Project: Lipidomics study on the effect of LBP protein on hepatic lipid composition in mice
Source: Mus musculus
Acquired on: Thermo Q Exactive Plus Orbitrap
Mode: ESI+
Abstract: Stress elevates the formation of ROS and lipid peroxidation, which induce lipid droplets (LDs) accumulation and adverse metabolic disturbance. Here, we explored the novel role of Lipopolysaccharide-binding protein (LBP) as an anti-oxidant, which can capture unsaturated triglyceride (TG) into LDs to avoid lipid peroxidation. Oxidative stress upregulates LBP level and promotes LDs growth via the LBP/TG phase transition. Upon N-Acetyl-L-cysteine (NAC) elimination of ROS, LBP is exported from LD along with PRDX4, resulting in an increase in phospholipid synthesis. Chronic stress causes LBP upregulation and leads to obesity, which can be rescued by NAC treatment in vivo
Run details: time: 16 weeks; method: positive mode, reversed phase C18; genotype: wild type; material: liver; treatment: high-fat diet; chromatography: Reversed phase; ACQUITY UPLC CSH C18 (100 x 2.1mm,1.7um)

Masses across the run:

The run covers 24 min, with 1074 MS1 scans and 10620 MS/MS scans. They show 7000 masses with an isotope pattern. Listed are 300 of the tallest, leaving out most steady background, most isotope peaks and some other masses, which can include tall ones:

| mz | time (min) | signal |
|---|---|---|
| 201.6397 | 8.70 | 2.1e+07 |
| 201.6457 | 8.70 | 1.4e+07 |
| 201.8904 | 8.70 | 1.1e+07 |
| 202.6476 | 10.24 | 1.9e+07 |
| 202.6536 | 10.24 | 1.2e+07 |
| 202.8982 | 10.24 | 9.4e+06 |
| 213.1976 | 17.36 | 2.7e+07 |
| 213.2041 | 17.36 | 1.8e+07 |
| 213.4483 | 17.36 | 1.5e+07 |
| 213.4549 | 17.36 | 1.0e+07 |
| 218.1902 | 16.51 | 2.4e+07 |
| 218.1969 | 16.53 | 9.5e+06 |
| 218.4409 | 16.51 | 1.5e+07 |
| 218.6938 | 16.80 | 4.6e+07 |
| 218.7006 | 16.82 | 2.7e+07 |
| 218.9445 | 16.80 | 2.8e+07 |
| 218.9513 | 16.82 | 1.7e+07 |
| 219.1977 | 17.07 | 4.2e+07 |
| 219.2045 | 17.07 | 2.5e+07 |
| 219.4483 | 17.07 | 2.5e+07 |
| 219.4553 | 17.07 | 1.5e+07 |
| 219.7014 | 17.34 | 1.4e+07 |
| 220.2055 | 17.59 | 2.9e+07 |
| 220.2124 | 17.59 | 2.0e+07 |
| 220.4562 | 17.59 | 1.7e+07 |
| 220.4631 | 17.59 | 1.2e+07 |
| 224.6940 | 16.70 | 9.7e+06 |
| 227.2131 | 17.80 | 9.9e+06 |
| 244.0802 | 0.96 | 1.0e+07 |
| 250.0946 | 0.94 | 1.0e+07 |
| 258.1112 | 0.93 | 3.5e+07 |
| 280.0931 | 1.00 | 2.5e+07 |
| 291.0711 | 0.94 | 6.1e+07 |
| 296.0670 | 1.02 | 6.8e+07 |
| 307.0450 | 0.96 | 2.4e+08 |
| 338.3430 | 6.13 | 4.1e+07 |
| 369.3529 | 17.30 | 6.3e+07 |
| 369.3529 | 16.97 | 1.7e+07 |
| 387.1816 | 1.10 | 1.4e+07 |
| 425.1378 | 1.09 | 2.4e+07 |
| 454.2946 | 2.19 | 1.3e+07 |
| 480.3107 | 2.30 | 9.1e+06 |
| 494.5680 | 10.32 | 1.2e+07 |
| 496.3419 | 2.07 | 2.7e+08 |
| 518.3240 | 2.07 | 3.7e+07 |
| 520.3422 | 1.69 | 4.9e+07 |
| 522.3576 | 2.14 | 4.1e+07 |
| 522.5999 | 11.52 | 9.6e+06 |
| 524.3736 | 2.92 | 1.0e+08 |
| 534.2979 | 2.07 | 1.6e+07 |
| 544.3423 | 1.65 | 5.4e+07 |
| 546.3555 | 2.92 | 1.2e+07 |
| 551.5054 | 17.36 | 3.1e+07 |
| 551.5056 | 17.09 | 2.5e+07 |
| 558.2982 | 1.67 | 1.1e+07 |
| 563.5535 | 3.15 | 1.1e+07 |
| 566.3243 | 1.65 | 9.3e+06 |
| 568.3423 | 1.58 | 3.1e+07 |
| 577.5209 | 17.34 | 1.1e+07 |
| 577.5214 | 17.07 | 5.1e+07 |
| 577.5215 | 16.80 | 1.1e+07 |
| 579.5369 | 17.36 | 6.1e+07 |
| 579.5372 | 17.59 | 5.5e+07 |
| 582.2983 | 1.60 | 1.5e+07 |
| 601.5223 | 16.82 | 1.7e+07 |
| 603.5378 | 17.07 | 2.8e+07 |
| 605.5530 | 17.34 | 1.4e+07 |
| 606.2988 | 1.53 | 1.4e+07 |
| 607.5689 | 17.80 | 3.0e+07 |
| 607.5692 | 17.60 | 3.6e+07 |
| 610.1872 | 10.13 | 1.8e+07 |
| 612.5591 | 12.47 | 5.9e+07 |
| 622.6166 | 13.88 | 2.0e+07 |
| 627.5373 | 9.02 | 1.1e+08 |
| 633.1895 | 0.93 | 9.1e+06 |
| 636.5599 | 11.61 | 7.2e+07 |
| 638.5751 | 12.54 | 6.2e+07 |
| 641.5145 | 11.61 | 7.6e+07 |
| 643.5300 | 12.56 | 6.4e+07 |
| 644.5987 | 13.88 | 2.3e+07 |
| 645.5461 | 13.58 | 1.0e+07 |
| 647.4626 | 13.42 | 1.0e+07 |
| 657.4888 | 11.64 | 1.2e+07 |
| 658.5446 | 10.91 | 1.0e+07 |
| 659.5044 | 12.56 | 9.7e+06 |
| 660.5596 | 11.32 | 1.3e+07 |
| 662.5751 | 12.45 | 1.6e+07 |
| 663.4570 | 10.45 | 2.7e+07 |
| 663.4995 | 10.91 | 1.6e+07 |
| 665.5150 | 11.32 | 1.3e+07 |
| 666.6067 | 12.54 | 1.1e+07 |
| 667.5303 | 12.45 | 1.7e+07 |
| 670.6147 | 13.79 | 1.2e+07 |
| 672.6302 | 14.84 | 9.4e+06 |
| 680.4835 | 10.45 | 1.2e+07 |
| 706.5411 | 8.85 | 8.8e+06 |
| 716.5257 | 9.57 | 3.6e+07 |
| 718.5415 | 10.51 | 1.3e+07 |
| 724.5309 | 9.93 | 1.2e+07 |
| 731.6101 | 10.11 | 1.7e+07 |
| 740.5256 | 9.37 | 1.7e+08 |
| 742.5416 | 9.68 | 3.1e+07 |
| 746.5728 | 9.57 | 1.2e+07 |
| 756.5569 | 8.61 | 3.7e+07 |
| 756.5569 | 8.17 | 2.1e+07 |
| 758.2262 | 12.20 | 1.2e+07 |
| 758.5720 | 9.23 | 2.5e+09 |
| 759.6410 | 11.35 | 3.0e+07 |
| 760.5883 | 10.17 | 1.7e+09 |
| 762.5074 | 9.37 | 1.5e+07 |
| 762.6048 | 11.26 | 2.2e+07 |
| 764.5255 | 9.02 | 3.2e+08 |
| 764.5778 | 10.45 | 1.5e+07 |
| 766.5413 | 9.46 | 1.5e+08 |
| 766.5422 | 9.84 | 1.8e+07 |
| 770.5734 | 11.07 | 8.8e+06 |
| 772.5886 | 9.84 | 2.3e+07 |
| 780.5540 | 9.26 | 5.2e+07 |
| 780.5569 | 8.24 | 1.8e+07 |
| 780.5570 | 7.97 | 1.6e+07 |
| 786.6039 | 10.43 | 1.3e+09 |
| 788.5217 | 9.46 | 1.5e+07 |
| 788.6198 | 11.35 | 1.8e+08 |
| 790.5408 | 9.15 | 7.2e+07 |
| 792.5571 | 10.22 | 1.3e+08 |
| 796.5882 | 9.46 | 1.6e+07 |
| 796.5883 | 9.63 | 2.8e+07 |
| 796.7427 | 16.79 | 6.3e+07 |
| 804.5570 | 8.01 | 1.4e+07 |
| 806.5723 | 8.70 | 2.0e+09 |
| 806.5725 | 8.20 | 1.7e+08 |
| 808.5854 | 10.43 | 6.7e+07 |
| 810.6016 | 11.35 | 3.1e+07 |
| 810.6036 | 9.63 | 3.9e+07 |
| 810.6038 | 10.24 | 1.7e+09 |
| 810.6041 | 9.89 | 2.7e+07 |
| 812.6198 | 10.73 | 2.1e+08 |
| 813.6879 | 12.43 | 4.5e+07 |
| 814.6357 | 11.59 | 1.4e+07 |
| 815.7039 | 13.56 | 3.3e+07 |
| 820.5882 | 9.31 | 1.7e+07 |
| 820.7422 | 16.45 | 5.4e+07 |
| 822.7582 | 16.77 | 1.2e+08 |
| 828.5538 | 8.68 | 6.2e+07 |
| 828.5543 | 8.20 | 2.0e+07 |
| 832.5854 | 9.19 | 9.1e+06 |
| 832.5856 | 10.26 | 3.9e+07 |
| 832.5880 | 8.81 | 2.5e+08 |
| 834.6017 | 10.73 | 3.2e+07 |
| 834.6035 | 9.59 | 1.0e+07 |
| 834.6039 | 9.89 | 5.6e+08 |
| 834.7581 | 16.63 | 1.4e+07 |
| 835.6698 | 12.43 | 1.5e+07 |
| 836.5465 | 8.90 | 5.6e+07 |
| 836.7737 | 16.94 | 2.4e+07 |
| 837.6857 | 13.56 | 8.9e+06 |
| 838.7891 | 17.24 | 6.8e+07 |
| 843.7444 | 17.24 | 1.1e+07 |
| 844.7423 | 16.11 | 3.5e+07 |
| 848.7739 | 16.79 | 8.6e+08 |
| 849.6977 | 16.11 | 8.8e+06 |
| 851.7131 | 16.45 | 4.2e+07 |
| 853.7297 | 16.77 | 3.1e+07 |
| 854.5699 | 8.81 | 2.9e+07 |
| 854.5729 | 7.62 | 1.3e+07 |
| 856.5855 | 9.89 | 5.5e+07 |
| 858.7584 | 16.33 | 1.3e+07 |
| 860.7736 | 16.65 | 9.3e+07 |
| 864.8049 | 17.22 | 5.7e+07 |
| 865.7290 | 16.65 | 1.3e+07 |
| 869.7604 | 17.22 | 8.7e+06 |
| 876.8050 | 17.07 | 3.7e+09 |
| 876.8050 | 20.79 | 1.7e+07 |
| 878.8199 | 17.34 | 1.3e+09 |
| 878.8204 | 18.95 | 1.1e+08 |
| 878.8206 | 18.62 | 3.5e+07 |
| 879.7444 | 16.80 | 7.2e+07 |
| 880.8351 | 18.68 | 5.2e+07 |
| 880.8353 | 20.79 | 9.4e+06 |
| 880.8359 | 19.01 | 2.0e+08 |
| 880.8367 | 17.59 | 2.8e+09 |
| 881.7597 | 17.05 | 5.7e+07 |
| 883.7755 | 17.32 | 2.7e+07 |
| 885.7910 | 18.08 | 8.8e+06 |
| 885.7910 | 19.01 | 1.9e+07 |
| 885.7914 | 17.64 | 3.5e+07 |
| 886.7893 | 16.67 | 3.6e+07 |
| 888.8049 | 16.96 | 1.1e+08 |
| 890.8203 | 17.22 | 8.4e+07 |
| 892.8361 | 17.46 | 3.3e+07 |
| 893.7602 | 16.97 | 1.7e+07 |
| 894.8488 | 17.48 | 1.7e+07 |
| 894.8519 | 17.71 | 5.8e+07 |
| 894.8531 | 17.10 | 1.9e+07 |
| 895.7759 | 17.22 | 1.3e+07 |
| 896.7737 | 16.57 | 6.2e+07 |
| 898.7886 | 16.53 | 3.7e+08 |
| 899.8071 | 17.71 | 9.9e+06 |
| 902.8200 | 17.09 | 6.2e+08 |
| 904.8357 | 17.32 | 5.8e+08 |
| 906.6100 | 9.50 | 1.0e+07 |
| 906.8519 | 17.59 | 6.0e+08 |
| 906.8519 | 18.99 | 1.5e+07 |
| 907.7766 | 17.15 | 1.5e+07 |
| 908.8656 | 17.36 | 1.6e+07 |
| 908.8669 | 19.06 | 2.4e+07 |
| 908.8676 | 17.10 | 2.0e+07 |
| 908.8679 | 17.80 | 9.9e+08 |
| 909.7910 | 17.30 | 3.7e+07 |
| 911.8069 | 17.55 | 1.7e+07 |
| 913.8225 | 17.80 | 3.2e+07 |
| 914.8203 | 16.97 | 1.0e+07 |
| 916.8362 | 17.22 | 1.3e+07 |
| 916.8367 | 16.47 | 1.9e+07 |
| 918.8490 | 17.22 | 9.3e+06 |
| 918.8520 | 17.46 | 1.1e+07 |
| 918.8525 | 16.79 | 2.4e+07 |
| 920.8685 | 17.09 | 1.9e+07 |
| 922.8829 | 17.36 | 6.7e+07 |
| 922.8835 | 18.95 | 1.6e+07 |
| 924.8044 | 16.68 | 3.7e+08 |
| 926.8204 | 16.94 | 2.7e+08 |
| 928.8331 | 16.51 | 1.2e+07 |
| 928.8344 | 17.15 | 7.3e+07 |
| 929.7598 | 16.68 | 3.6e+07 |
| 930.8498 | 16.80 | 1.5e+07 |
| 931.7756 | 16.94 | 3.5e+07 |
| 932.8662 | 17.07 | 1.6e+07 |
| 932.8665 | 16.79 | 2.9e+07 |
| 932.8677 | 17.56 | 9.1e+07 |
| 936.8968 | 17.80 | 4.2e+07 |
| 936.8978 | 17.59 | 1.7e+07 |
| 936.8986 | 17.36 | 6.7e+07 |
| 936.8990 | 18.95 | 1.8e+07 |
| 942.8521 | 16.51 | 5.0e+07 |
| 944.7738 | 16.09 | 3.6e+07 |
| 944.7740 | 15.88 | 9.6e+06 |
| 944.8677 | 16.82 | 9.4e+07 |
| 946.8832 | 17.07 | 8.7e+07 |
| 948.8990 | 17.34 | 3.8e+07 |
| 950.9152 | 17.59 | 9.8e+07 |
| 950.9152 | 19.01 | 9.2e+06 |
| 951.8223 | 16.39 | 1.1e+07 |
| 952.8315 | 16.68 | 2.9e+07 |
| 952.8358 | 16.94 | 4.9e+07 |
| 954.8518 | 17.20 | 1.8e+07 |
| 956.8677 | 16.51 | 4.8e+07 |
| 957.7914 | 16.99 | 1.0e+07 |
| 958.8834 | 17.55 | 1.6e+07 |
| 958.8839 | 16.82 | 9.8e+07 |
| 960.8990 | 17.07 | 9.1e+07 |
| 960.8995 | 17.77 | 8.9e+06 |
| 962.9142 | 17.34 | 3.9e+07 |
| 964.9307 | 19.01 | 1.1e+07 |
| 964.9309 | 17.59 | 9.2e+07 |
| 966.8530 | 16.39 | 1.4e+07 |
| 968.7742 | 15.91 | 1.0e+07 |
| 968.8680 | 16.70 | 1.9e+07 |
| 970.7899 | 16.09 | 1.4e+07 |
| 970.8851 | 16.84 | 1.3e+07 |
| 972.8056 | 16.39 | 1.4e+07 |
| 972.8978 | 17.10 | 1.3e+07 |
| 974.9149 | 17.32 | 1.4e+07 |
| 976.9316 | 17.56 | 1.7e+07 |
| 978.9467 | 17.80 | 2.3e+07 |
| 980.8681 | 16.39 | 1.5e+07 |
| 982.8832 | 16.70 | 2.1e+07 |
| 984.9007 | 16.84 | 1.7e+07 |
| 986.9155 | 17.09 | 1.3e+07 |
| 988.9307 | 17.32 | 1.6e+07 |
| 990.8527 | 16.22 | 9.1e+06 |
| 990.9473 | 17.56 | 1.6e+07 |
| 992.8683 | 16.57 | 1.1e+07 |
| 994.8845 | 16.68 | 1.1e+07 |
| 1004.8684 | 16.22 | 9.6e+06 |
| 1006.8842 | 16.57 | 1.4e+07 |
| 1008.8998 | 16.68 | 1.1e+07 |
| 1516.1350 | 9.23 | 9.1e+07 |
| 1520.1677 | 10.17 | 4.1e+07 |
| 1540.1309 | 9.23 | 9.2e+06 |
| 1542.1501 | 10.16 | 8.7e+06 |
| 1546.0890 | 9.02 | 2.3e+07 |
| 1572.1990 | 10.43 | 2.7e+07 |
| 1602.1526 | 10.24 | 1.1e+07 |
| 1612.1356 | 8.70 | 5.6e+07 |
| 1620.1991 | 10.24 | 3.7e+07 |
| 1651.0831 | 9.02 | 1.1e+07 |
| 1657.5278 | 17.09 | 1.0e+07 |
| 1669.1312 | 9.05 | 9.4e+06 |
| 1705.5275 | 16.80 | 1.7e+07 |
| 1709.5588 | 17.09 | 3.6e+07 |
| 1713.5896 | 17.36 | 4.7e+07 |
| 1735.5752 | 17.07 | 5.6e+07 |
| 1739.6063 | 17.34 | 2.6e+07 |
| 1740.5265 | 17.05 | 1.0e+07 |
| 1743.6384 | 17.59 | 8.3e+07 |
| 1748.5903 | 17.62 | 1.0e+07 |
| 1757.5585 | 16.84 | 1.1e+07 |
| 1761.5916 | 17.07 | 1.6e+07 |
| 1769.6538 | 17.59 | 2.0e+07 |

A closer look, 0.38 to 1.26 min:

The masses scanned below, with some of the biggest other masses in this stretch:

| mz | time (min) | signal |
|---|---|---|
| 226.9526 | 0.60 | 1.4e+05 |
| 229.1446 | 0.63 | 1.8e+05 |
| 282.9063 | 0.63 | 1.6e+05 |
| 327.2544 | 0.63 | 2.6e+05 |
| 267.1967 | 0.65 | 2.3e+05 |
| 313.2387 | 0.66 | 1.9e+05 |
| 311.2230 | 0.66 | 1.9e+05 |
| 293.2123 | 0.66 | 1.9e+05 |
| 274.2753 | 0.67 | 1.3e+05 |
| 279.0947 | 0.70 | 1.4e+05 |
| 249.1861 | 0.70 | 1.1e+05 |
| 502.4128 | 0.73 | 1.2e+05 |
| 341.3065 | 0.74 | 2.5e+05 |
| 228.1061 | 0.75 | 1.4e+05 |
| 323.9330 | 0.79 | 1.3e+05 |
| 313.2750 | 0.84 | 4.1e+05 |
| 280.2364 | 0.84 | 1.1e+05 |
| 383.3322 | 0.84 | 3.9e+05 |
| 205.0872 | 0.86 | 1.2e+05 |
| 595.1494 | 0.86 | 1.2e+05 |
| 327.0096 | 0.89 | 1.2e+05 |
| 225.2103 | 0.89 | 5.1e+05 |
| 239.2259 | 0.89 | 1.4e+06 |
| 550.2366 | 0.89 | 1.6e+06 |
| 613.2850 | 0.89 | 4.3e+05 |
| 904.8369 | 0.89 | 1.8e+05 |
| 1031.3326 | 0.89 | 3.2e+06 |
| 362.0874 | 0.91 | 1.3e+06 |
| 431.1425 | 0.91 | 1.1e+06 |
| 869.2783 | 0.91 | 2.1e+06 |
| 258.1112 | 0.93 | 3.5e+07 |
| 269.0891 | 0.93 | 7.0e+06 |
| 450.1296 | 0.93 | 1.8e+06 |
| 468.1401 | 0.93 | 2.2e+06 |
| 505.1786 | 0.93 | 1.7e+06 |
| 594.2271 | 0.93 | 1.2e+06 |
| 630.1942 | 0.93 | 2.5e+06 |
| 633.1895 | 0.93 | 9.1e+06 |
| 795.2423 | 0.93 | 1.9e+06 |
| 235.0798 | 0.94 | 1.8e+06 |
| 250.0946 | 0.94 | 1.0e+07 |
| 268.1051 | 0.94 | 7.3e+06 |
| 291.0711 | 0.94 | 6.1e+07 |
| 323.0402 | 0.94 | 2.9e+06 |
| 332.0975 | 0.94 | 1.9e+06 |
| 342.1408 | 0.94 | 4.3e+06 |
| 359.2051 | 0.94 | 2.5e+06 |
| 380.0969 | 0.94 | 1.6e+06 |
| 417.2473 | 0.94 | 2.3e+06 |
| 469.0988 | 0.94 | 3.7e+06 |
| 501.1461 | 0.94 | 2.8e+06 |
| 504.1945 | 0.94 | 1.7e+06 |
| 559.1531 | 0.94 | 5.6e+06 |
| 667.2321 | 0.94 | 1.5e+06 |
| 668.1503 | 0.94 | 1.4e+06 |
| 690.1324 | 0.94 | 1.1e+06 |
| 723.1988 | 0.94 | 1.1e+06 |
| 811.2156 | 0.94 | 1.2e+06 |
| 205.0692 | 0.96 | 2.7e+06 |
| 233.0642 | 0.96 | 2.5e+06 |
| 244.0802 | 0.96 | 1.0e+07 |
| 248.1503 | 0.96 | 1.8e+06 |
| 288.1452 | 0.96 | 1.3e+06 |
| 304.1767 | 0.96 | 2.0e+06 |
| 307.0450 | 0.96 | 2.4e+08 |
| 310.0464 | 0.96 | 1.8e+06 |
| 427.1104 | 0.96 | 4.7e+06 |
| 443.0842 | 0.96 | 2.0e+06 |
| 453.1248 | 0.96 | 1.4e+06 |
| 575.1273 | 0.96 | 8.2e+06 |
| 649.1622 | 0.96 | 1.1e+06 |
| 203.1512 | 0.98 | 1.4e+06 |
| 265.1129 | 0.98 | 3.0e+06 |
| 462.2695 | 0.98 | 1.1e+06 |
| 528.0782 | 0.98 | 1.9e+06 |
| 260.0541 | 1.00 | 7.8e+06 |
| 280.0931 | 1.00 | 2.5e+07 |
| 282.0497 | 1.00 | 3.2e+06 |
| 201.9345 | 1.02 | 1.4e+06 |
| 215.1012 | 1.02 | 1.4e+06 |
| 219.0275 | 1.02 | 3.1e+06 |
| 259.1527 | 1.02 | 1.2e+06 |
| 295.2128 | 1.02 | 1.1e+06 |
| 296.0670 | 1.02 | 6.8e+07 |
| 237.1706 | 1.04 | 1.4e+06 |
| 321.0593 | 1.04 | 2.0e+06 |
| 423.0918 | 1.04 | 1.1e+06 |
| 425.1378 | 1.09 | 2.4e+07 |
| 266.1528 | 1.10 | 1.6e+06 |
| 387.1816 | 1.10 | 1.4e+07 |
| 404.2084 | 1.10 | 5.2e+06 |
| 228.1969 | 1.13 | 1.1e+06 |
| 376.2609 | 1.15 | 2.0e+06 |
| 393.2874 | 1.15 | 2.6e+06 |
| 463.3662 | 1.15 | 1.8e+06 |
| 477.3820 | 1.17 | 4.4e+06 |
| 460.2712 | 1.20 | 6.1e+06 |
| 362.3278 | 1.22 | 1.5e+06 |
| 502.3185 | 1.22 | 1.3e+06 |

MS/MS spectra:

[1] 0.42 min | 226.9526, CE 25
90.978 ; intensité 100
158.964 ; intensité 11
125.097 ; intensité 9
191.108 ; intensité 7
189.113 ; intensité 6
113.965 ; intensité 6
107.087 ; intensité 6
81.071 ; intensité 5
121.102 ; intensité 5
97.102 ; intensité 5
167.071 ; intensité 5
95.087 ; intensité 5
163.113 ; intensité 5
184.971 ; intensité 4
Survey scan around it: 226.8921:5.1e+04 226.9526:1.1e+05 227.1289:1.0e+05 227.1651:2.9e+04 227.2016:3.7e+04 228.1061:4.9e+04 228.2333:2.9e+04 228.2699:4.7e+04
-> Reads as salt cluster ion. A better scan would help confirm this. Confidence 0.95. The spectrum may be mixed.

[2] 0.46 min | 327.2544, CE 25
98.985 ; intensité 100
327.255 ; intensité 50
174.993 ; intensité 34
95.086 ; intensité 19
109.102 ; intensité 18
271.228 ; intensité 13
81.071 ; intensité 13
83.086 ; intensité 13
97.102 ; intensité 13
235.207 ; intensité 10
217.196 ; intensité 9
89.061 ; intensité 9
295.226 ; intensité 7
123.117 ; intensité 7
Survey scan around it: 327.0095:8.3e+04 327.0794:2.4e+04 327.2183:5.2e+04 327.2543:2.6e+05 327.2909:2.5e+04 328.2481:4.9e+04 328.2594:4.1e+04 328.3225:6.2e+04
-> The ion is C19H35O4+. A better scan would help confirm this.

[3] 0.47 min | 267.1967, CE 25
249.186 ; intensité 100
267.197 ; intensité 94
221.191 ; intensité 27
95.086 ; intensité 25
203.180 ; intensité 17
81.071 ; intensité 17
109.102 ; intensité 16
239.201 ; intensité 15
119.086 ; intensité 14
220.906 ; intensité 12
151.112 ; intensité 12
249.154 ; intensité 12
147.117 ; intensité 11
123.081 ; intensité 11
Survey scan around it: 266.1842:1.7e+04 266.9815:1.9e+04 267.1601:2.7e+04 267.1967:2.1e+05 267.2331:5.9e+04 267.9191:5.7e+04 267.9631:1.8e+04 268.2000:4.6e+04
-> The ion is C16H27O3+.

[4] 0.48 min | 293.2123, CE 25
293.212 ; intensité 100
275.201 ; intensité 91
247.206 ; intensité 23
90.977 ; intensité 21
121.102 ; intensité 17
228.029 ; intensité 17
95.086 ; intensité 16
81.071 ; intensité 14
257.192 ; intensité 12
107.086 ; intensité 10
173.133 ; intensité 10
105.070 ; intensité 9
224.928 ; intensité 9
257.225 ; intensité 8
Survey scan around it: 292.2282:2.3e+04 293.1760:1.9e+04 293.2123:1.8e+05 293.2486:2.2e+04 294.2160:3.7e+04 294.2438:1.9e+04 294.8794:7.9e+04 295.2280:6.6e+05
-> Mass differences fit 2 H2O to 257.192. Fragments with one fitting formula: 121.102 C9H13+, 107.086 C8H11+, 105.070 C8H9+, 95.086 C7H11+, 81.071 C6H9+.

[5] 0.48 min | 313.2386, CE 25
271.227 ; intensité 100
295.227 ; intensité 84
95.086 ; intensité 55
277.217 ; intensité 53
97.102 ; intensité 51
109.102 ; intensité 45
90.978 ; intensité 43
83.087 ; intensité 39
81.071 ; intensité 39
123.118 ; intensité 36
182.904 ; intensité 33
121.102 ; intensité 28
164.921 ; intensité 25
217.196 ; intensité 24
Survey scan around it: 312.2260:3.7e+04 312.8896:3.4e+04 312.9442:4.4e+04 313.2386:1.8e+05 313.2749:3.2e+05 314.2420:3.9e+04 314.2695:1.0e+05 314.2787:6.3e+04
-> The ion is C18H33O4+. Confidence 0.98. The spectrum may be mixed.
Annotated peaks:
  m/z 277.217 C18H29O2+ loss of 2 H2O
  m/z 123.118 C9H15+
  m/z 121.102 C9H13+
  m/z 109.102 C8H13+
  m/z 97.102 C7H13+
  m/z 95.086 C7H11+
  m/z 83.087 C6H11+
  m/z 81.071 C6H9+

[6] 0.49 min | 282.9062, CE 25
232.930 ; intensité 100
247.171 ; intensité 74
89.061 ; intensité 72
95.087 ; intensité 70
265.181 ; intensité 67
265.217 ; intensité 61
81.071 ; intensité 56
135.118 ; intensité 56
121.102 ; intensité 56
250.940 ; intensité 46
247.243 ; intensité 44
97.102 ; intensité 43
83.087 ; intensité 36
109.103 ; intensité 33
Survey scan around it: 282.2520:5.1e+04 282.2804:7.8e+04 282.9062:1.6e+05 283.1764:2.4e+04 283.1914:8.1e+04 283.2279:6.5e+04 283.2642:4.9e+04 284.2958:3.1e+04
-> Fragments with one fitting formula: 81.071 C6H9+. The spectrum may be mixed.

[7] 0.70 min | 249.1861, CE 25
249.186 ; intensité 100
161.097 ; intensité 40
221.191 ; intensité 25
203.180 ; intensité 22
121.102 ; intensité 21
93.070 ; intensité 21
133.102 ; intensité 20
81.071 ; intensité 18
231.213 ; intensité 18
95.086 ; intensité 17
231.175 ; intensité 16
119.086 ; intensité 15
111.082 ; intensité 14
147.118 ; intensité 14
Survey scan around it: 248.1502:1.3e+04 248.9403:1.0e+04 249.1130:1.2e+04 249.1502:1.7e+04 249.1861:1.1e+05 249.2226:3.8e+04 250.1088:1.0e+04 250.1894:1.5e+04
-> Best ion formula, uncertain: C16H25O2+. Confidence 0.89.
Annotated peaks:
  m/z 249.186 C16H25O2+ (precursor)
  m/z 231.175 C16H23O+ loss of H2O
  m/z 221.191 C15H25O+ loss of CO
  m/z 161.097 C11H13O+ loss of C5H12O
  m/z 147.118 C11H15+
  m/z 133.102 C10H13+
  m/z 121.102 C9H13+
  m/z 119.086 C9H11+
  m/z 111.082 C7H11O+
  m/z 95.086 C7H11+
  m/z 93.070 C7H9+
  m/z 81.071 C6H9+

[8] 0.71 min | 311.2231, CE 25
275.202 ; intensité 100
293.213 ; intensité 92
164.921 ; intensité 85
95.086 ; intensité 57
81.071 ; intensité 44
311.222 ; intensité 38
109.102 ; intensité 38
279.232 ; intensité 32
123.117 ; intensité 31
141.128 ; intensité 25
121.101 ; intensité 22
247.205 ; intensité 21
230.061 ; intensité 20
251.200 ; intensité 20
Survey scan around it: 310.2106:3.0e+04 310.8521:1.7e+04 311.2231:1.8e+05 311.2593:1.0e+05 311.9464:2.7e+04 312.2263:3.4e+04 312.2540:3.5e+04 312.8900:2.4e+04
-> The ion is C18H31O4+. Confidence 0.97.
Annotated peaks:
  m/z 311.222 C18H31O4+ (precursor)
  m/z 293.213 C18H29O3+ loss of H2O
  m/z 141.128 C9H17O+
  m/z 123.117 C9H15+
  m/z 121.101 C9H13+
  m/z 109.102 C8H13+
  m/z 95.086 C7H11+
  m/z 81.071 C6H9+

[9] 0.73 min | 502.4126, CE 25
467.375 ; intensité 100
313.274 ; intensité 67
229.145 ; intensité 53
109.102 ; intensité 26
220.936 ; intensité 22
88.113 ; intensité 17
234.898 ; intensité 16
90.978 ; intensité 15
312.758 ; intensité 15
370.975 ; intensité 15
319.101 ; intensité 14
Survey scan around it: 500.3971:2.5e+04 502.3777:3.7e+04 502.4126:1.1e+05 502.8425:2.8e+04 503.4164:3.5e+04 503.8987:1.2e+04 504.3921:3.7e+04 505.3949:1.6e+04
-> Best ion formula, uncertain: C28H56NO6+. A better scan would help confirm this.

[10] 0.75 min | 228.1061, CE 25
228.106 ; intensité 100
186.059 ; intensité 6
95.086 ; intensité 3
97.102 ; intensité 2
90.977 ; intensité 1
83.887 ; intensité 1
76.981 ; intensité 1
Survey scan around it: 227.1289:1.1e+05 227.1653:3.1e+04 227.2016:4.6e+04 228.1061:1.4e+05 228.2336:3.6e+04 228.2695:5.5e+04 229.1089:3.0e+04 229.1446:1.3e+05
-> Mass differences fit C3H6 to 186.059. Fragments with one fitting formula: 97.102 C7H13+, 95.086 C7H11+. The spectrum may be mixed.

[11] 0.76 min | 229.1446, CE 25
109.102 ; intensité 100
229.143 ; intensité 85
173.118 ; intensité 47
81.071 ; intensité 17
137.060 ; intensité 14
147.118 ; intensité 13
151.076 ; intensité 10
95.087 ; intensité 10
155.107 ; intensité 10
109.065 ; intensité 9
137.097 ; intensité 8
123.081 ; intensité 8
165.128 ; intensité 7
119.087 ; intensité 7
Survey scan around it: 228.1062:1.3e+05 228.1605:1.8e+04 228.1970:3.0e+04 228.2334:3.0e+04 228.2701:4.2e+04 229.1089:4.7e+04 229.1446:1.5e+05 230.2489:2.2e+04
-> Fragments with one fitting formula: 165.128 C11H17O+, 109.102 C8H13+, 109.065 C7H9O+, 95.087 C7H11+, 81.071 C6H9+.

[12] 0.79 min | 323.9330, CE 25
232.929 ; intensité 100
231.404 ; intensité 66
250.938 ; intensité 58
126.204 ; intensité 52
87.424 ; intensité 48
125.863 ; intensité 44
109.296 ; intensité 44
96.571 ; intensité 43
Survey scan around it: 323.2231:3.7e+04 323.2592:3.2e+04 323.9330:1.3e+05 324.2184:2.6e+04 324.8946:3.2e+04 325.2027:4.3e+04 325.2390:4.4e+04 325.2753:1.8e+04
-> Reads as inorganic or metal-containing ion. A better scan would help confirm this. Confidence 0.78.

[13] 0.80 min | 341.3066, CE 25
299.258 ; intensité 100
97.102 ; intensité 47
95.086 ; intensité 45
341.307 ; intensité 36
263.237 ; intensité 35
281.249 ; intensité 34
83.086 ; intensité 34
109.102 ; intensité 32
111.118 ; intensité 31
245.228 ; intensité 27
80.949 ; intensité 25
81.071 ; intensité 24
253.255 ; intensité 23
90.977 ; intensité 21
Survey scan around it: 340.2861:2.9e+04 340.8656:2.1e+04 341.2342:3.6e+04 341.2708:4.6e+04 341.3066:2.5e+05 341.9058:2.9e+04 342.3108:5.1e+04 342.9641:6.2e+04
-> C21H41O3+; most likely C21H40O3 as [M+H]+. No structure assigned. Confidence 0.81.
Annotated peaks:
  m/z 341.307 C21H41O3+ (precursor)
  m/z 281.249 C18H33O2+ loss of C3H8O
  m/z 253.255 C17H33O+ loss of C4H8O2
  m/z 245.228 C18H29+
  m/z 111.118 C8H15+
  m/z 109.102 C8H13+
  m/z 97.102 C7H13+
  m/z 95.086 C7H11+
  m/z 83.086 C6H11+
  m/z 81.071 C6H9+

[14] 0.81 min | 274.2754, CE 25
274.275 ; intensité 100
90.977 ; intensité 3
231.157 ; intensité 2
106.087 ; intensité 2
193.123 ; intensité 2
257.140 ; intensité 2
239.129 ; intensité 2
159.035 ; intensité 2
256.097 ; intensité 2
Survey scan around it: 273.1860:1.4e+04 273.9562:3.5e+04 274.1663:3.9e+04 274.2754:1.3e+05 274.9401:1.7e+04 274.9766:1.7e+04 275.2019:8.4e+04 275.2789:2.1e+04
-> Best ion formula, uncertain: C16H36NO2+.

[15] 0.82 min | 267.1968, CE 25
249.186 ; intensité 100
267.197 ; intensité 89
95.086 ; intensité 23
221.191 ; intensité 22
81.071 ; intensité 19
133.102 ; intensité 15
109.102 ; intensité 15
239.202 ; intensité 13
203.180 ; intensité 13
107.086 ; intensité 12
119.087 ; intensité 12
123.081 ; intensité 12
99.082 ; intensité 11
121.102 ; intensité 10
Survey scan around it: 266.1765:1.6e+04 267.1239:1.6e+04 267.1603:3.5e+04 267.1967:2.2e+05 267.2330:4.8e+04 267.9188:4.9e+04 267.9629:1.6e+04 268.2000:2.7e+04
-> The ion is C16H27O3+. Confidence 1.00.
Annotated peaks:
  m/z 267.197 C16H27O3+ (precursor)
  m/z 239.202 C15H27O2+ loss of CO
  m/z 221.191 C15H25O+ loss of CH2O2
  m/z 133.102 C10H13+
  m/z 123.081 C8H11O+
  m/z 121.102 C9H13+
  m/z 119.087 C9H11+
  m/z 109.102 C8H13+
  m/z 107.086 C8H11+
  m/z 99.082 C6H11O+
  m/z 95.086 C7H11+
  m/z 81.071 C6H9+

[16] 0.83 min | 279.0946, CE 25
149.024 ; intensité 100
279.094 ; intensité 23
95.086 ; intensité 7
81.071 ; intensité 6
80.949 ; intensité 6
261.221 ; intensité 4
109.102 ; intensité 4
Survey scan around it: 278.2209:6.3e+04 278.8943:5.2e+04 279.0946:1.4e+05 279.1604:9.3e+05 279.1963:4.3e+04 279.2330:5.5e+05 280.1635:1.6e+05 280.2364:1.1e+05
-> Best ion formula, uncertain: C18H16OP+. This spectrum alone may not be enough to confirm it. Some main peaks are unassigned, so the spectrum may be mixed. The spectrum may be mixed.

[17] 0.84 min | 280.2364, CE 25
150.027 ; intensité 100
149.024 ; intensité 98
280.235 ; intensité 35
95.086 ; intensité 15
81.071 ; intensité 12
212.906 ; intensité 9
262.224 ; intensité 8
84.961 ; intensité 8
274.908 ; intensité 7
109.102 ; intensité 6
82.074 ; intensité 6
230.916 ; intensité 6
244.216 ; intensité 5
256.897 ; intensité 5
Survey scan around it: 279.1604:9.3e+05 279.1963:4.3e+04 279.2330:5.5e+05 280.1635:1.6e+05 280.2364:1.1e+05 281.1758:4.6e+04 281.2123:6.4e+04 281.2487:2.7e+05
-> The ion is C18H31O2+. The selected precursor is its M+1 isotope peak. The spectrum may be mixed.

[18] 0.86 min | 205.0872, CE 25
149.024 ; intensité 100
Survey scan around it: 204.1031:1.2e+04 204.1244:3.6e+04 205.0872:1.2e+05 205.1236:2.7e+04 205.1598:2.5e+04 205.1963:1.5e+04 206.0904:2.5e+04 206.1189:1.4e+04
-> The ion is C12H13O3+. Confidence 0.99.
Annotated peaks:
  m/z 149.024 C8H5O3+ loss of C4H8

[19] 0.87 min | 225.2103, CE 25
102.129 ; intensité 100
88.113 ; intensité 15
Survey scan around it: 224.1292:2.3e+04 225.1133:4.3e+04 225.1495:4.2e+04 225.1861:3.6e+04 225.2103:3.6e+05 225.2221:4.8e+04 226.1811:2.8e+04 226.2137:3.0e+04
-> Not annotated.

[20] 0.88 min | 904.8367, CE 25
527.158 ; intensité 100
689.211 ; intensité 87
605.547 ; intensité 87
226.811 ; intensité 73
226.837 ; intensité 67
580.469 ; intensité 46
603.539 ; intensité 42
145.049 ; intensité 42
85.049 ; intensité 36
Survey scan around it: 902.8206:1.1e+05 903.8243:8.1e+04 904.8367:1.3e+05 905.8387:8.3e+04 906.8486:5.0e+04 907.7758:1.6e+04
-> Best ion formula, uncertain: C57H110NO6+. Some main peaks are unassigned, so the spectrum may be mixed.

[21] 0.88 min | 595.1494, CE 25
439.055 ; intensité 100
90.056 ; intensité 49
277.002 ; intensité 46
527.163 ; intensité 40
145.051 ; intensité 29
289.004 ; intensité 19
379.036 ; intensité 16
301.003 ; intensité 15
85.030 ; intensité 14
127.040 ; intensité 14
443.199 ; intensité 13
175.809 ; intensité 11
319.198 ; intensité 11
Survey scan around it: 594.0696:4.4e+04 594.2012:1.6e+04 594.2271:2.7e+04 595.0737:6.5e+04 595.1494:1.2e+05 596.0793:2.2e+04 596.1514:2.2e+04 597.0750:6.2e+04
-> Fragments with one fitting formula: 145.051 C6H9O4+, 127.040 C6H7O3+, 90.056 C3H8NO2+, 85.030 C4H5O2+.

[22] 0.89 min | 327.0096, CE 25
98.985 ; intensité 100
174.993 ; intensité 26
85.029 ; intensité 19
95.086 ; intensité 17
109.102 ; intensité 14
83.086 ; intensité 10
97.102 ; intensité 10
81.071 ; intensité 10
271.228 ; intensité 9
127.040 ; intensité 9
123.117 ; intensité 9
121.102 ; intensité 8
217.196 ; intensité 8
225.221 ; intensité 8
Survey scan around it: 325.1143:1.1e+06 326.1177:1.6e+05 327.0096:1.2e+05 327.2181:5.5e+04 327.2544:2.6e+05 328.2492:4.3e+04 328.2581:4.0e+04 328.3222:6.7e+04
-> C9H19Cl3O4P+; most likely C9H18Cl3O4P as [M+H]+. No structure assigned. The spectrum may be mixed.

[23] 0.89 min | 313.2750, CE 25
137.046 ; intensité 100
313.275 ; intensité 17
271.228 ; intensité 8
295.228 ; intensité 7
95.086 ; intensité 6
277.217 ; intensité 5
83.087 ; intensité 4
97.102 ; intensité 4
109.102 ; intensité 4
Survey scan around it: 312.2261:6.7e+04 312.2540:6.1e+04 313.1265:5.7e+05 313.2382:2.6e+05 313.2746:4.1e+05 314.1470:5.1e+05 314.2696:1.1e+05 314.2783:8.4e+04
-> The ion is C19H37O3+. A better scan would help confirm this. Some main peaks are unassigned, so the spectrum may be mixed. The spectrum may be mixed.

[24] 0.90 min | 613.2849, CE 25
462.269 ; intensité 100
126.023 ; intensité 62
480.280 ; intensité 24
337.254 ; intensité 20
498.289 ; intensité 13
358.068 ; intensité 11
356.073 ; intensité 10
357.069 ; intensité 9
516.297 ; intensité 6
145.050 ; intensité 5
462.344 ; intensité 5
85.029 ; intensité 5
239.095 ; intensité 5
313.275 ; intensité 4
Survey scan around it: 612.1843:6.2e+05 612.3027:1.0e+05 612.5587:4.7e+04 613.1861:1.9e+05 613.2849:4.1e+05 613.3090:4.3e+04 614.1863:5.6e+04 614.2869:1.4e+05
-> C26H49N2O10S2+; most likely C26H45NO10S2 as [M+NH4]+. No structure assigned. Confidence 0.76. Likely class: Steroids and steroid derivatives.
Candidates for C26H45NO10S2 [M+NH4]+, with the chance of each:
  3-Sulfocholyltaurine, CC(CCC(=O)NCCS(=O)(=O)O)C1CCC2C3C(O)CC4CC(OS(=O)(=O)O)CCC4(C)C3CC(O)C12C, p=20%
  CC(CCC(=O)NCCS(=O)(=O)O)C1CCC2C3C(OS(=O)(=O)O)CC4CC(O)CCC4(C)C3CC(O)C12C, p=4%
  CC(CCC(=O)NCCS(=O)(=O)O)C1CCC2C3C(O)CC4CC(O)CCC4(C)C3CC(OS(=O)(=O)O)C12C (in silico), p=3%
  other, p=73%
Annotated peaks:
  m/z 357.069 C12H21O8S2+
  m/z 337.254 C16H37N2O3S+
  m/z 313.275 C19H37O3+
  m/z 239.095 C13H19S2+
  m/z 145.050 C6H9O4+
  m/z 126.023 C2H8NO3S+
  m/z 85.029 C4H5O2+

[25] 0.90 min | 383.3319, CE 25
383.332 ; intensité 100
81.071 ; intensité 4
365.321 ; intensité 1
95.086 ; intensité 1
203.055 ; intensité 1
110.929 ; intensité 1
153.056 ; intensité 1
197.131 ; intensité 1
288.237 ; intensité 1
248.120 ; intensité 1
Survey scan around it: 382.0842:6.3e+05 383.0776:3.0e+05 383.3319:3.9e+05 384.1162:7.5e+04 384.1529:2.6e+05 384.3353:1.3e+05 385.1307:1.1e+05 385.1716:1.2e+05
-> The ion is C27H43O+. A better scan would help confirm this.

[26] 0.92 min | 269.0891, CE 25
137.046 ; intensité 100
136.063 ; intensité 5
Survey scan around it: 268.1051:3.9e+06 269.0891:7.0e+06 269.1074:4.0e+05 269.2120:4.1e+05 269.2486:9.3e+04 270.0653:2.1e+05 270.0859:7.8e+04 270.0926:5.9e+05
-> Likely Inosine, O=c1nc[nH]c2c1ncn2C1OC(CO)C(O)C1O (C10H12N4O5, [M+H]+). Confidence 0.75.
Candidates for C10H12N4O5 [M+H]+, with the chance of each:
  Inosine, O=c1nc[nH]c2c1ncn2C1OC(CO)C(O)C1O, p=75%
  Allopurinol riboside, OCC1OC(n2ncc3c(O)ncnc32)C(O)C1O, p=9%
  other, p=16%
Annotated peaks:
  m/z 137.046 C5H5N4O+ (*n1cnc2c(=O)nc[nH]c21)

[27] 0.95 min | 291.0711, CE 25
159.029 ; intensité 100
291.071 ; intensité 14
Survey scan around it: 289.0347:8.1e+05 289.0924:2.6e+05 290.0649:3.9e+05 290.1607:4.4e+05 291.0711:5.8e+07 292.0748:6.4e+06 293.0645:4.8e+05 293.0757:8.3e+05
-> Appears at about the same time as scan 26, and the two masses fit one molecule, C10H12N4O5, as [M+H]+ there and [M+Na]+ here. Likely Inosine, O=c1nc[nH]c2c1ncn2C1OC(CO)C(O)C1O (C10H12N4O5, [M+Na]+). Confidence 0.85. Likely class: Purine nucleosides. Another ion of the same compound would help confirm this.
Annotated peaks:
  m/z 291.071 C10H12N4NaO5+ (precursor)
  m/z 159.029 C5H4N4NaO+

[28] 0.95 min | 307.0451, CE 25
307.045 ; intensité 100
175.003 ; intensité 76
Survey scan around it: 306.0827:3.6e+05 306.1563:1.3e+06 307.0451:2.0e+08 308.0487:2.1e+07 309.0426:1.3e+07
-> Elutes with scan 26, and the two masses fit one molecule, C10H12N4O5, as [M+H]+ there and [M+K]+ here. Likely Inosine, O=c1nc[nH]c2c1ncn2C1OC(CO)C(O)C1O (C10H12N4O5, [M+K]+). Another ion of the same compound would help confirm this. Confidence 0.84.
Annotated peaks:
  m/z 307.045 C10H12KN4O5+ (precursor)
  m/z 175.003 C5H4KN4O+

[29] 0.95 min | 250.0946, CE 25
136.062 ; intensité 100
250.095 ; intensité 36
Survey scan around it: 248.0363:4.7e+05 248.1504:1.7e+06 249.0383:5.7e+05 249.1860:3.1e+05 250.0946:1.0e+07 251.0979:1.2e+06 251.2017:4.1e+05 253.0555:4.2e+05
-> Best ion formula, uncertain: C10H12N5O3+. Confidence 0.64.
Annotated peaks:
  m/z 250.095 C10H12N5O3+ (precursor)
  m/z 136.062 C5H6N5+

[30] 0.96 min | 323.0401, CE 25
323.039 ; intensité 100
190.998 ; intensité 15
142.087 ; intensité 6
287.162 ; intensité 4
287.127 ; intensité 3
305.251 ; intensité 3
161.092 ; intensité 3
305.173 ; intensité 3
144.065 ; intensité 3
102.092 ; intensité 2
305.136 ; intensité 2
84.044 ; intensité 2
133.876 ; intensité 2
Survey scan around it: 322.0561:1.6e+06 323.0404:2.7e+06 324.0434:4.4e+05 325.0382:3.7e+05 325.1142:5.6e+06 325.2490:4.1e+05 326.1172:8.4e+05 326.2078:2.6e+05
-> Mass differences fit C5H8O4 to 190.998. Fragments with one fitting formula: 102.092 C5H12NO+.

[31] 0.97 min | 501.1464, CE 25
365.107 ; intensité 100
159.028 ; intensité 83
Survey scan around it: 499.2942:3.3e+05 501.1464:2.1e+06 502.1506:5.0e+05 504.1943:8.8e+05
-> Tentative formulas, best first: C23H25N4O7S+, score 0.15.

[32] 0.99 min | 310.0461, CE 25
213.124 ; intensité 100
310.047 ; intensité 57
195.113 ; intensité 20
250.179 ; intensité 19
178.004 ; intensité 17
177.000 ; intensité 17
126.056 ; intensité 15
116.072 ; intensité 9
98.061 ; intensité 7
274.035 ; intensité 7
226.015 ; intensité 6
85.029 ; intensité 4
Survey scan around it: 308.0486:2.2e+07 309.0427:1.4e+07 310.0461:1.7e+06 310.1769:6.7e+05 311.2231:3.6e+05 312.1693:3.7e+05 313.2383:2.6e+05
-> Mass differences fit C5H8O4 to 178.004. Fragments with one fitting formula: 126.056 C6H8NO2+, 116.072 C5H10NO2+, 98.061 C5H8NO+.

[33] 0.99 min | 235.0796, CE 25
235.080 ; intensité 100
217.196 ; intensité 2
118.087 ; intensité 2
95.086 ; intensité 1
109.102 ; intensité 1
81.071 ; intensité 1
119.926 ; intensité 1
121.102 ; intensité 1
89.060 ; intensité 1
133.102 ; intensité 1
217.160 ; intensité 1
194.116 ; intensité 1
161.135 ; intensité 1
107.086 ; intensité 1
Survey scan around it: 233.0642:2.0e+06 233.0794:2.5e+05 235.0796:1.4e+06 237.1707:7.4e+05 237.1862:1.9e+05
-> Fragments with one fitting formula: 121.102 C9H13+, 109.102 C8H13+, 107.086 C8H11+, 95.086 C7H11+, 89.060 C4H9O2+, 81.071 C6H9+. Often a marker: 89.060 (polyethylene glycol unit); isomers are possible.

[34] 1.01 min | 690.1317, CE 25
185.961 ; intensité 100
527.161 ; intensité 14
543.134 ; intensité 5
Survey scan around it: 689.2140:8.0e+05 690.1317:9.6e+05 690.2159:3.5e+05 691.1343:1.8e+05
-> Not annotated.

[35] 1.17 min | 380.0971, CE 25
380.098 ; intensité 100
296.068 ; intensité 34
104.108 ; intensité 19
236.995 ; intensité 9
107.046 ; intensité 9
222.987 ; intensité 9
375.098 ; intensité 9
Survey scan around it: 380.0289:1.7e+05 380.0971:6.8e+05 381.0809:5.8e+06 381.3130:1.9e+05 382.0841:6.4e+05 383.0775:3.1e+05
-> The ion is C12H23KNO10+. Another ion of the same compound would help confirm this.

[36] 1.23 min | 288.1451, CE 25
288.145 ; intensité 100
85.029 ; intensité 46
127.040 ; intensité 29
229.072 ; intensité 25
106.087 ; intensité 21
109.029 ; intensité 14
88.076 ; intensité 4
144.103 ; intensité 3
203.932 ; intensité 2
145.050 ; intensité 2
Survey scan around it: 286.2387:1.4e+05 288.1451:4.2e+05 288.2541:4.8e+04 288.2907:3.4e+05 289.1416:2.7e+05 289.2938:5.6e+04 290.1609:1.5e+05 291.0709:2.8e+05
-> The ion is C13H22NO6+. Confidence 1.00. Likely class: Fatty Acyls.
Annotated peaks:
  m/z 288.145 C13H22NO6+ (precursor)
  m/z 229.072 C10H13O6+ loss of C3H9N
  m/z 145.050 C6H9O4+
  m/z 144.103 C7H14NO2+
  m/z 127.040 C6H7O3+
  m/z 109.029 C6H5O2+
  m/z 106.087 C4H12NO2+
  m/z 88.076 C4H10NO+
  m/z 85.029 C4H5O2+

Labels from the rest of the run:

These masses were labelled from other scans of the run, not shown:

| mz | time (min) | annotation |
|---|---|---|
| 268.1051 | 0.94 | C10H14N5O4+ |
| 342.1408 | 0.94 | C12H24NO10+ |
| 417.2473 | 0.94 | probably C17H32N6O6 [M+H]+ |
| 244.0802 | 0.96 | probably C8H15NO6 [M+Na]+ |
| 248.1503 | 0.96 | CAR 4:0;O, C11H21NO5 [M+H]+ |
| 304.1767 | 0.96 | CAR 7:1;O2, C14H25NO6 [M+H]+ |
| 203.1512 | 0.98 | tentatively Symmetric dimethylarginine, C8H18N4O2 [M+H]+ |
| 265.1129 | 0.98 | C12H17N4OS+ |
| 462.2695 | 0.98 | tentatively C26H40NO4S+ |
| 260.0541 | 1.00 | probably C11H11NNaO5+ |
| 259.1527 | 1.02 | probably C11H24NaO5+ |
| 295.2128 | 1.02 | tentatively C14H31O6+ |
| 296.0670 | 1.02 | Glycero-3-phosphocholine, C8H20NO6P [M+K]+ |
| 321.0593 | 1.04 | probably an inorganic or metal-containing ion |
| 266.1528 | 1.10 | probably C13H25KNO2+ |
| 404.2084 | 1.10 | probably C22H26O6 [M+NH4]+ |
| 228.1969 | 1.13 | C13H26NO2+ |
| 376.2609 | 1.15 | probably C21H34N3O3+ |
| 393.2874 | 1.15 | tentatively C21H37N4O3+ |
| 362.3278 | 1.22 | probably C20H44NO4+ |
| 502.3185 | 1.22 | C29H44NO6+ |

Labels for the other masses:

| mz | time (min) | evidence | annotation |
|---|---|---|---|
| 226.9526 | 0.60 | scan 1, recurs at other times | probably a salt cluster ion (perhaps background, or a peak's tail) |
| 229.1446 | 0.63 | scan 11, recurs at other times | unknown (perhaps background, or a peak's tail) |
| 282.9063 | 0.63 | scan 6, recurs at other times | unknown (perhaps background, or a peak's tail) |
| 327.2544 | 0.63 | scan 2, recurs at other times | probably C19H35O4+ (perhaps background, or a peak's tail) |
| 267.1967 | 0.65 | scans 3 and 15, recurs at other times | probably C16H27O3+ (perhaps background, or a peak's tail) |
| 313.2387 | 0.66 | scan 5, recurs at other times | C18H33O4+ (the spectrum may be mixed) (perhaps background, or a peak's tail) |
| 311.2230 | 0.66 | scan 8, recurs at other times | C18H31O4+ (perhaps background, or a peak's tail) |
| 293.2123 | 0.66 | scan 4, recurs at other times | unknown (perhaps background, or a peak's tail) |
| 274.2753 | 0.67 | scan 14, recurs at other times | tentatively C16H36NO2+ (perhaps background, or a peak's tail) |
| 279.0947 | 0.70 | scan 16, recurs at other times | tentatively C18H16OP+ (the spectrum may be mixed) (perhaps background, or a peak's tail) |
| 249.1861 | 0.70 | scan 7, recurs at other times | tentatively C16H25O2+ (perhaps background, or a peak's tail) |
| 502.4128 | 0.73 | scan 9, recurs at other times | tentatively C28H56NO6+ (perhaps background, or a peak's tail) |
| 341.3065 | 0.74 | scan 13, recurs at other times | probably C21H40O3 [M+H]+ (perhaps background, or a peak's tail) |
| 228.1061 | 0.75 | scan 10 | unknown |
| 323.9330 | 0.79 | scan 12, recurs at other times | probably an inorganic or metal-containing ion (perhaps background, or a peak's tail) |
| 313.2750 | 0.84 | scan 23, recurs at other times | probably C19H37O3+ (the spectrum may be mixed) (perhaps background, or a peak's tail) |
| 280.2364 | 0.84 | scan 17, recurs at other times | perhaps an isotope peak of C18H31O2+ (perhaps background, or a peak's tail) |
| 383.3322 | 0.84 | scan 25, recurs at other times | probably C27H43O+ (perhaps background, or a peak's tail) |
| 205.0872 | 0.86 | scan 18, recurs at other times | C12H13O3+ (perhaps background, or a peak's tail) |
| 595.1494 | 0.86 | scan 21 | unknown |
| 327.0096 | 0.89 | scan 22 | probably C9H18Cl3O4P [M+H]+ (the spectrum may be mixed) |
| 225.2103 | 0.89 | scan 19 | unknown |
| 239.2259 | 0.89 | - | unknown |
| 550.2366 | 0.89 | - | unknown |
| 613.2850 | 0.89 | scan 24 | probably C26H45NO10S2 [M+NH4]+ |
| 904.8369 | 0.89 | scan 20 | tentatively C57H110NO6+ (the spectrum may be mixed) |
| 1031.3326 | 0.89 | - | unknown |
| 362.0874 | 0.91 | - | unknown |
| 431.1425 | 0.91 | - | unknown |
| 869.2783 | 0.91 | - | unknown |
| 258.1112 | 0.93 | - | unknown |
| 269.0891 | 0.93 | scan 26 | likely Inosine, C10H12N4O5 [M+H]+ |
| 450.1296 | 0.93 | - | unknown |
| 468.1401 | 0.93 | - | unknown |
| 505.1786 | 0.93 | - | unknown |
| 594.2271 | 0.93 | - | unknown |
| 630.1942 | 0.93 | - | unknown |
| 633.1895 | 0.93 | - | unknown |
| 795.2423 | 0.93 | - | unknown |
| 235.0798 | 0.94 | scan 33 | unknown |
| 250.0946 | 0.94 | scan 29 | tentatively C10H12N5O3+ |
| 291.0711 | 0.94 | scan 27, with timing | probably [M+Na]+ of the molecule that gives 307.0450 (likely Inosine) |
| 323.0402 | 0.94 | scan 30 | unknown |
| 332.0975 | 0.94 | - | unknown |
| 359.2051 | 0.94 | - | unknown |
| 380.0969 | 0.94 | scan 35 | probably C12H23KNO10+ |
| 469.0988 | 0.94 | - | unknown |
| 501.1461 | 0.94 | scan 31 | unknown |
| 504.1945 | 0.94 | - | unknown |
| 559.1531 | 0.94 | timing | probably [2M+Na]+ of the molecule that gives 307.0450 (likely Inosine) |
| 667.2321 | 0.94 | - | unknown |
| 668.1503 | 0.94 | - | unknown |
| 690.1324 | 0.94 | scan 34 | unknown |
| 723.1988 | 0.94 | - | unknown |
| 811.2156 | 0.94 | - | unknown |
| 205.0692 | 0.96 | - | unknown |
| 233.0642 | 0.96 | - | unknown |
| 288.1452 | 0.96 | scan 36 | C13H22NO6+ |
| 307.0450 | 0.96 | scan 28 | likely Inosine, C10H12N4O5 [M+K]+ |
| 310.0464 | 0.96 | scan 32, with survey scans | probably an isotope peak of 307.0450 |
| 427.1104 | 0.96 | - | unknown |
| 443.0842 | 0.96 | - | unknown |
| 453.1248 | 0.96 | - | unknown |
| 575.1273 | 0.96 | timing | probably [2M+K]+ of the molecule that gives 307.0450 (likely Inosine) |
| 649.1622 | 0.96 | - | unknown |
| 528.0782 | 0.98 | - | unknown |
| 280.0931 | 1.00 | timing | probably [M+Na]+ of the molecule that gives 296.0670 (Glycero-3-phosphocholine) |
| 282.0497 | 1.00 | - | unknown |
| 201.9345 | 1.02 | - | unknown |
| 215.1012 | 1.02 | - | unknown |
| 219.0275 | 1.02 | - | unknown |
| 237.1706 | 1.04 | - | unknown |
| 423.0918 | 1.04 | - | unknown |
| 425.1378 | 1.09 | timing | probably [M+K]+ of the molecule that gives 404.2084 (C22H26O6) |
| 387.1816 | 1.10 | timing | probably [M+H]+ of the molecule that gives 404.2084 (C22H26O6) |
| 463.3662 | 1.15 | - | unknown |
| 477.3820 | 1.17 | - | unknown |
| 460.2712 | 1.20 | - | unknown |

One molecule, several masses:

- At 0.96 min, 4 masses probably come from one molecule, likely Inosine (C10H12N4O5): 307.0450 [M+K]+, 291.0711 [M+Na]+, 559.1531 [2M+Na]+ and 575.1273 [2M+K]+.
- At 1.02 min, 2 masses probably come from one molecule, Glycero-3-phosphocholine (C8H20NO6P): 296.0670 [M+K]+ and 280.0931 [M+Na]+.
- At 1.10 min, 3 masses probably come from one molecule, C22H26O6: 404.2084 [M+NH4]+, 387.1816 [M+H]+ and 425.1378 [M+K]+.